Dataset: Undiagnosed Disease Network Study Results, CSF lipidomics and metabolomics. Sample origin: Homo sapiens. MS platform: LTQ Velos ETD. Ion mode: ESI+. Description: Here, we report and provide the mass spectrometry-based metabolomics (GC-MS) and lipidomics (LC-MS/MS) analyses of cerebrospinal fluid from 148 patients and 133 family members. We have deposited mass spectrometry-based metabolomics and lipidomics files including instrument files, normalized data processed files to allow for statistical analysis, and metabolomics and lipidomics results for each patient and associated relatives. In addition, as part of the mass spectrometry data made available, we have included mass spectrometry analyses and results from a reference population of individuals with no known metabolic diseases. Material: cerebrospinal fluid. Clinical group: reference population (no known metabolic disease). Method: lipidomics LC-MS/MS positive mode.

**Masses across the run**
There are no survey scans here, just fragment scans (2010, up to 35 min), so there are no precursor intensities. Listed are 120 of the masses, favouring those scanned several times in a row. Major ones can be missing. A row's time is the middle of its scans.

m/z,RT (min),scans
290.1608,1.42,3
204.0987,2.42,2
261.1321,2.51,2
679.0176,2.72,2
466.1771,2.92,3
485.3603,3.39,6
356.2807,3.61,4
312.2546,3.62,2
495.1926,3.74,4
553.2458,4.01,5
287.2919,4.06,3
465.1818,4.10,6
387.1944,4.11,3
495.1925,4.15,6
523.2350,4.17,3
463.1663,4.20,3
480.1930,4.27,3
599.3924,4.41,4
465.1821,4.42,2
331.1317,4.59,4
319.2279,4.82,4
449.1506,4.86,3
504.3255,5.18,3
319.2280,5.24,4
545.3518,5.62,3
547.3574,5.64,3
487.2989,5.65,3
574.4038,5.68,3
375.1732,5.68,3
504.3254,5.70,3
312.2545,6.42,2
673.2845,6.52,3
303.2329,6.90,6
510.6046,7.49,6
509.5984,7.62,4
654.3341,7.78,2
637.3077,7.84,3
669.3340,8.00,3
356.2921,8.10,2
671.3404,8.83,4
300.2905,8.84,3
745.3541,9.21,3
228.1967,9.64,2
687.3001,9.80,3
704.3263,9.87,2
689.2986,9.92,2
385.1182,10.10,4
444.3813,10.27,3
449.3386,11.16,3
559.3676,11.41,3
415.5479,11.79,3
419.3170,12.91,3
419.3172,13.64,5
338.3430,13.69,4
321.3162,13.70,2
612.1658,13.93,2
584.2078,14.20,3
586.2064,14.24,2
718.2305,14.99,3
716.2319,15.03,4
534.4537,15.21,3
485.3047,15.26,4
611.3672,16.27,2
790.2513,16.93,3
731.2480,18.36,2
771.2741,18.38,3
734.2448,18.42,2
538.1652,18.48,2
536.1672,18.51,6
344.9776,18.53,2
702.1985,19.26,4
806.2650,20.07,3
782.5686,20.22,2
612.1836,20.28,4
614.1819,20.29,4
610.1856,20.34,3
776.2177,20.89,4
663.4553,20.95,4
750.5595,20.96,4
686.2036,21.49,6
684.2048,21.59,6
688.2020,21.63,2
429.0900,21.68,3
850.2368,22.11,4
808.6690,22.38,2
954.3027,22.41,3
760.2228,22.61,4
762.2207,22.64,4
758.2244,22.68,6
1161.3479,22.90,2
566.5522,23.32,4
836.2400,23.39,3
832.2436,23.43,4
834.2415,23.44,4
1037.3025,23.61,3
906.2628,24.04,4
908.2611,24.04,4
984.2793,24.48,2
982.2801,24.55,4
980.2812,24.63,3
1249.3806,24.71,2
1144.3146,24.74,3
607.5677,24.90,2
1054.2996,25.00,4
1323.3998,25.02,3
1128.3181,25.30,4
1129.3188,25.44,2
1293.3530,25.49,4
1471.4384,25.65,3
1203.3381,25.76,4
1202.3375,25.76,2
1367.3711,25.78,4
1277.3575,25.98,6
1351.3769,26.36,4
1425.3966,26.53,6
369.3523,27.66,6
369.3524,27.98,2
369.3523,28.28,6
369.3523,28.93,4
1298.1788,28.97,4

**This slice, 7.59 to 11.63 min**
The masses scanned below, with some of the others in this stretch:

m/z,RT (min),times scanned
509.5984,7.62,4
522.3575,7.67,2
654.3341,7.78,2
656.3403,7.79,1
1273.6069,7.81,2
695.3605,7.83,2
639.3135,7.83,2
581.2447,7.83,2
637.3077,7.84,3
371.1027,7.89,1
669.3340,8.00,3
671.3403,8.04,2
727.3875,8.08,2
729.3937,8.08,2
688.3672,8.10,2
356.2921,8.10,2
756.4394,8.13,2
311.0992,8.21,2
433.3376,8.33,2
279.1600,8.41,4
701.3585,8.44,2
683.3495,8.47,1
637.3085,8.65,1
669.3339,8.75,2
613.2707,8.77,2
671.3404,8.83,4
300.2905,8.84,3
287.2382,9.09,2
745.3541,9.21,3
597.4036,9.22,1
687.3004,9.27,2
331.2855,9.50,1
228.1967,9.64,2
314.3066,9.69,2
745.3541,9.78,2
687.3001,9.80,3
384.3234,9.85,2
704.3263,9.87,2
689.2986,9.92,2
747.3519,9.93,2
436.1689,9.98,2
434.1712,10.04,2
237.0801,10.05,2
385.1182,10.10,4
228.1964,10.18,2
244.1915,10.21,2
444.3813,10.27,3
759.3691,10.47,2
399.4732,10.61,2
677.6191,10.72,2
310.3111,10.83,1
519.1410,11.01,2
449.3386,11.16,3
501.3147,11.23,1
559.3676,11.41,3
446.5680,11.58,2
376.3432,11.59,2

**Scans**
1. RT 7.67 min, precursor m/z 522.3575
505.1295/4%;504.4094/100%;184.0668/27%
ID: The ion is C26H53NO7P+. This scan alone may not settle the call. Some main peaks are unassigned, so the spectrum may be mixed.

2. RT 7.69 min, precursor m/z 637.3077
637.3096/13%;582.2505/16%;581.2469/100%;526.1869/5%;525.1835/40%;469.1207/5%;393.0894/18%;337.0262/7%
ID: Formula candidates: C29H49O15+ 0.83. The first would be C29H48O15 as [M+H]+. If C29H49O15+: assigned product ions: 581.2469 C25H41O15+, 525.1835 C21H33O15+, 469.1207 C17H25O15+, 393.0894 C11H21O15+.

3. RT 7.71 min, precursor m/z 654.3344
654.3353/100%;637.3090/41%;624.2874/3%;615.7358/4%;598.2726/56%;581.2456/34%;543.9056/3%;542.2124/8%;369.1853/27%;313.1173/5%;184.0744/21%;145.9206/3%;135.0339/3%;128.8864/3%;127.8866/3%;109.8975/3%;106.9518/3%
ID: Best ion formula, uncertain: C33H54NO8P2+. This spectrum alone may not be enough to confirm it.
Peak formulas, by exact mass: 654.3353 C33H54NO8P2+ (precursor); 637.3090 C33H51O8P2+ (loss of NH3); 624.2874 C31H48NO8P2+ (loss of C2H6); 598.2726 C29H46NO8P2+ (loss of C4H8); 581.2456 C29H43O8P2+ (loss of C4H11N); 184.0744 C5H15NO4P+

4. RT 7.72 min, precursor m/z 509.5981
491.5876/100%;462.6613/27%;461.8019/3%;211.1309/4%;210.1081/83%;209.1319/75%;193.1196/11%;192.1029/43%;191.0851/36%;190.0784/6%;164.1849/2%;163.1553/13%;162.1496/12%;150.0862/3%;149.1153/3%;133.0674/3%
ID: Mass differences fit H2O to 491.5876. By mass alone: 163.1553 C6H19N4O+, 162.1496 C8H20NO2+.

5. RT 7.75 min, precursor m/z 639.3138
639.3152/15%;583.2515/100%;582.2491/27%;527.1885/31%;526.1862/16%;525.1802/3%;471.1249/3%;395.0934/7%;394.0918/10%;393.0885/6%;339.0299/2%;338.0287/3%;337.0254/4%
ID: Mass differences fit C4H8 to 583.2515. Formula candidates: C31H47N2O12+ 0.16.

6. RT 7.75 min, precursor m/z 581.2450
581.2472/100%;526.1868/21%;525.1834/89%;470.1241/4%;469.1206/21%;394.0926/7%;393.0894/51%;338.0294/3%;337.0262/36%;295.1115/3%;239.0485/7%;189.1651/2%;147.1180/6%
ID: Mass differences fit C4H8 to 525.1834. Formula candidates: C38H33N2O4+ 0.13.

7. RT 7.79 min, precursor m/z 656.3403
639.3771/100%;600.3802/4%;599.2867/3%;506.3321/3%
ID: Best ion formula, uncertain: C33H54NO8P2+. The selected precursor is its M+2 isotope peak.

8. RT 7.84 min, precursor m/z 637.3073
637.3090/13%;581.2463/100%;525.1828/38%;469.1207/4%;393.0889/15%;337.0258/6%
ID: Best ion formula, uncertain: C33H51O8P2+. Another ion of the same compound would help confirm this.
Peak formulas, by exact mass: 637.3090 C33H51O8P2+ (precursor); 581.2463 C29H43O8P2+ (loss of C4H8); 525.1828 C25H35O8P2+; 337.0258 C18H10O5P+

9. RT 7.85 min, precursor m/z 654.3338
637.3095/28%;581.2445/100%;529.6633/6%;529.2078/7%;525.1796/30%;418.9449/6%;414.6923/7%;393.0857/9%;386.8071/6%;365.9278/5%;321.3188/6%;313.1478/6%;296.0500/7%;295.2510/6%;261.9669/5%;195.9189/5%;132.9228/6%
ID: Best ion formula, uncertain: C33H54NO8P2+.
Chance of each structure for C33H50O8P2 [M+NH4]+: CC(C)(C)c1ccc(OP2(=O)OCC3(CO2)COP(=O)(Oc2ccc(C(C)(C)C)cc2C(C)(C)C)OC3)c(C(C)(C)C)c1, p=33%; not listed, p=67%
Peak formulas, by exact mass: 581.2445 C29H43O8P2+ (loss of C4H11N); 525.1796 C25H35O8P2+; 393.0857 C15H23O8P2+; 261.9669 C7H6NO6P2+; 195.9189 C2NO6P2+

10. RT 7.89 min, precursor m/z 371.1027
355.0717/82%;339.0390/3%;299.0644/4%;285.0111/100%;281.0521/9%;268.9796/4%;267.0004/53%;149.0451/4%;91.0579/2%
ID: Reads as siloxane background ion. This scan alone may not settle the call.

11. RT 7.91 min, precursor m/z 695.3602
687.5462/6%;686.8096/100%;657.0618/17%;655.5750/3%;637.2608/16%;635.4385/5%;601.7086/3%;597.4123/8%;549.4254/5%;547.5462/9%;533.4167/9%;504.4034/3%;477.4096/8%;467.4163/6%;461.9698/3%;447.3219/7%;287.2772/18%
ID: Best ion formula, uncertain: C35H57N2O8P2+. Another ion of the same compound would help confirm this. Some main peaks are unassigned, so the spectrum may be mixed.

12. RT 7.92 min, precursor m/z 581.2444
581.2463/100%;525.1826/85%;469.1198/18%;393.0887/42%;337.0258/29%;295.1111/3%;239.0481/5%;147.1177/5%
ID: Mass differences fit C4H8 to 525.1826. Formula candidates: C25H41O15+ 0.74. If C25H41O15+: assigned ions: 525.1826 C21H33O15+, 469.1198 C17H25O15+, 393.0887 C11H21O15+, 147.1177 C11H15+.

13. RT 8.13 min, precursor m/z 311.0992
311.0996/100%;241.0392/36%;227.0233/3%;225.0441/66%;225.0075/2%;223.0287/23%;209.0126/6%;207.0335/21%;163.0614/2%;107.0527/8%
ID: Reads as siloxane background ion.

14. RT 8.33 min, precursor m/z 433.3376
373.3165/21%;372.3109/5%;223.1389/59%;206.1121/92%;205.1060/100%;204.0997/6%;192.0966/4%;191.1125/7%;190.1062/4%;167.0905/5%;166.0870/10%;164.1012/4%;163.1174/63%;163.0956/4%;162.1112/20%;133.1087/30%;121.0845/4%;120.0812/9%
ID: Mass differences fit C2H4O2 to 373.3165. By mass alone: 166.0870 C9H12NO2+, 120.0812 C8H10N+.

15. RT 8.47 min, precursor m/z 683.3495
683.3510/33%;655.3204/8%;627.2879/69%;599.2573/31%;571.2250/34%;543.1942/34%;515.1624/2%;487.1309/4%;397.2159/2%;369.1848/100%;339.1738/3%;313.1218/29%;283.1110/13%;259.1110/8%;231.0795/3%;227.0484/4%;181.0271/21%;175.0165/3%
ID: Best ion formula, uncertain: C35H57O9P2+. Another ion of the same compound would help confirm this.
Peak formulas, by exact mass: 683.3510 C35H57O9P2+ (precursor); 627.2879 C31H49O9P2+ (loss of C4H8); 571.2250 C27H41O9P2+; 487.1309 C21H29O9P2+; 369.1848 C26H25O2+; 259.1110 C19H15O+; 181.0271 C5H10O5P+

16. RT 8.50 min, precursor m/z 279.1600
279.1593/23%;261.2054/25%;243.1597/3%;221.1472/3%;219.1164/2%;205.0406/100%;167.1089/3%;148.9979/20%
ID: The ion is C16H23O4+. This scan alone may not settle the call. Some main peaks are unassigned, so the spectrum may be mixed.

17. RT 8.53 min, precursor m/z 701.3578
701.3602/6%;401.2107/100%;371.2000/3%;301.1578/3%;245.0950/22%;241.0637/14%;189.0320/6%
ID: Best ion formula, uncertain: C35H59O10P2+.
Peak formulas, by exact mass: 701.3602 C35H59O10P2+ (precursor); 401.2107 C20H34O6P+; 245.0950 C11H18O4P+; 241.0637 C11H14O4P+; 189.0320 C7H10O4P+

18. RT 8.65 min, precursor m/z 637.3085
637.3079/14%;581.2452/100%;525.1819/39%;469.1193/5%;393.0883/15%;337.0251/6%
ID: Mass differences fit C4H8 to 581.2452. Formula candidates: C29H49O15+ 0.89. The first would be C29H48O15 as [M+H]+. If C29H49O15+: fragments: 581.2452 C25H41O15+, 525.1819 C21H33O15+, 469.1193 C17H25O15+, 393.0883 C11H21O15+.

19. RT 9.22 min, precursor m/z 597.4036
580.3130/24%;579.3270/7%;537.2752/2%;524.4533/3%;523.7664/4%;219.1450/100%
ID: [M+NH4]+ of C34H49N3O5; best candidate, uncertain: Cn1c(=O)n(Cc2cc(C(C)(C)C)c(O)c(C(C)(C)C)c2)c(=O)n(Cc2cc(C(C)(C)C)c(O)c(C(C)(C)C)c2)c1=O. Another ion of the same compound would help confirm this.
Peak formulas, by exact mass: 219.1450 C8H19N4O3+

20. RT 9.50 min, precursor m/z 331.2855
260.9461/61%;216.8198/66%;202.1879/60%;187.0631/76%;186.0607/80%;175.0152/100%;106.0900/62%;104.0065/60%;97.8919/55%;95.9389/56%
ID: Best ion formula, uncertain: C19H39O4+. This scan alone may not settle the call.

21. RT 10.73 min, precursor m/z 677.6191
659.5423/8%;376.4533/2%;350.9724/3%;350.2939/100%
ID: The ion is C40H82N2NaO4+. Another ion of the same compound would help confirm this.

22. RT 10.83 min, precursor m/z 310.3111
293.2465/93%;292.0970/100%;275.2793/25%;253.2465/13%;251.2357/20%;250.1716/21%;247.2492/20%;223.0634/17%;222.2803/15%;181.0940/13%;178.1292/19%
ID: Best ion formula, uncertain: C20H40NO+. Another ion of the same compound would help confirm this.

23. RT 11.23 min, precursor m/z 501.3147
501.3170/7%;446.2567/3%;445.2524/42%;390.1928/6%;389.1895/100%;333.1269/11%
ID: C30H46O4P+; most likely C30H45O4P as [M+H]+. No structure assigned.
Chance of each structure for C30H45O4P [M+H]+: CC1c2cc(C(C)(C)C)cc(C(C)(C)C)c2OP(=O)(O)Oc2c1cc(C(C)(C)C)cc2C(C)(C)C, p=22%; Cc1c(C(C)(C)C)cc(C(C)(C)C)c2c1-c1c(C)c(C(C)(C)C)cc(C(C)(C)C)c1OP(=O)(O)O2, p=6%; CC(C)(C)c1cc2c(c(C(C)(C)C)c1)OP(=O)(O)Oc1c(cc(C(C)(C)C)cc1C(C)(C)C)CC2, p=4%; not listed, p=68%
Peak formulas, by exact mass: 501.3170 C30H46O4P+ (precursor); 445.2524 C26H38O4P+ (loss of C4H8); 389.1895 C22H30O4P+; 333.1269 C18H22O4P+

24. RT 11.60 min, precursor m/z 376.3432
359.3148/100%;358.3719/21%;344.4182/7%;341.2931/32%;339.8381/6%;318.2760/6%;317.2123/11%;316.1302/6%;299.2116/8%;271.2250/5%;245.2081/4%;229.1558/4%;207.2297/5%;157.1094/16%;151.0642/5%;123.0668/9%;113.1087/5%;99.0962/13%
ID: Best ion formula, uncertain: C21H46NO4+.
Peak formulas, by exact mass: 359.3148 C21H43O4+ (loss of NH3)

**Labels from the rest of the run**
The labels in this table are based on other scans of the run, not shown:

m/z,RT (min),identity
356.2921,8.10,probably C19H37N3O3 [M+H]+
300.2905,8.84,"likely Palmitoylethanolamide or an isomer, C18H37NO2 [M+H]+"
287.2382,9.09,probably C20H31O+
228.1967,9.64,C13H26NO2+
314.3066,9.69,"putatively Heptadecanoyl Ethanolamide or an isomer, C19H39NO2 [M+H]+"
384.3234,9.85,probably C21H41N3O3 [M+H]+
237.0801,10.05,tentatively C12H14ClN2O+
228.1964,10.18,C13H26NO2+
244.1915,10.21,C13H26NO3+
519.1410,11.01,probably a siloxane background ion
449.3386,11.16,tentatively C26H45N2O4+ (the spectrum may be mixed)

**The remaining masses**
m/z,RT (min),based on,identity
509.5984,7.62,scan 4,unlabelled
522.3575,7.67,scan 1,probably C26H53NO7P+ (the spectrum may be mixed)
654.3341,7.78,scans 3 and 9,tentatively C33H54NO8P2+
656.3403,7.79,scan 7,perhaps an isotope peak of C33H54NO8P2+
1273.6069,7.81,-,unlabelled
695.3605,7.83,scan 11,tentatively C35H57N2O8P2+ (the spectrum may be mixed)
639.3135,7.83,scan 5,unlabelled
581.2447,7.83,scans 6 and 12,unlabelled
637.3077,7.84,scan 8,tentatively C33H51O8P2+
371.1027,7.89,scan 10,probably a siloxane background ion
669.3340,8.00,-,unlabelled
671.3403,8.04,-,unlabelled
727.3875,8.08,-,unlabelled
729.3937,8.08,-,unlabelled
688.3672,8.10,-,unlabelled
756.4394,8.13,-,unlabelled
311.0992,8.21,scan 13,probably a siloxane background ion
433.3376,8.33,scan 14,unlabelled
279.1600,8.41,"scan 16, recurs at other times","probably C16H23O4+ (the spectrum may be mixed) (perhaps background, or a peak's tail)"
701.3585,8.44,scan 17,tentatively C35H59O10P2+
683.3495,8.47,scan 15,tentatively C35H57O9P2+
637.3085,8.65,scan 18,unlabelled
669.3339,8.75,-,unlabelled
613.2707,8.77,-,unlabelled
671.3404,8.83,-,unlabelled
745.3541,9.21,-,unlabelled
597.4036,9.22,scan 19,"tentatively Cn1c(=O)n(Cc2cc(C(C)(C)C)c(O)c(C(C)(C)C)c2)c(=O)n(Cc2cc(C(C)(C)C)c(O)c(C(C)(C)C)c2)c1=O, C34H49N3O5 [M+NH4]+, usually a lab contaminant"
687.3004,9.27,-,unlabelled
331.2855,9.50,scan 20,tentatively C19H39O4+
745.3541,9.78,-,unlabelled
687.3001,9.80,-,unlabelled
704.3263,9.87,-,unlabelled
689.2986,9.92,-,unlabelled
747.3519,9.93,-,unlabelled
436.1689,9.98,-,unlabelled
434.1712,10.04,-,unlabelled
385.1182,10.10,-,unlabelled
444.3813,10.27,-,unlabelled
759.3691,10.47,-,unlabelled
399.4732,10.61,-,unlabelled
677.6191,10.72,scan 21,probably C40H82N2NaO4+
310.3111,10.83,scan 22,tentatively C20H40NO+
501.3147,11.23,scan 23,probably C30H45O4P [M+H]+
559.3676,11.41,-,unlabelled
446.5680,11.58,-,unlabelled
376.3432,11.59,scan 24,tentatively C21H46NO4+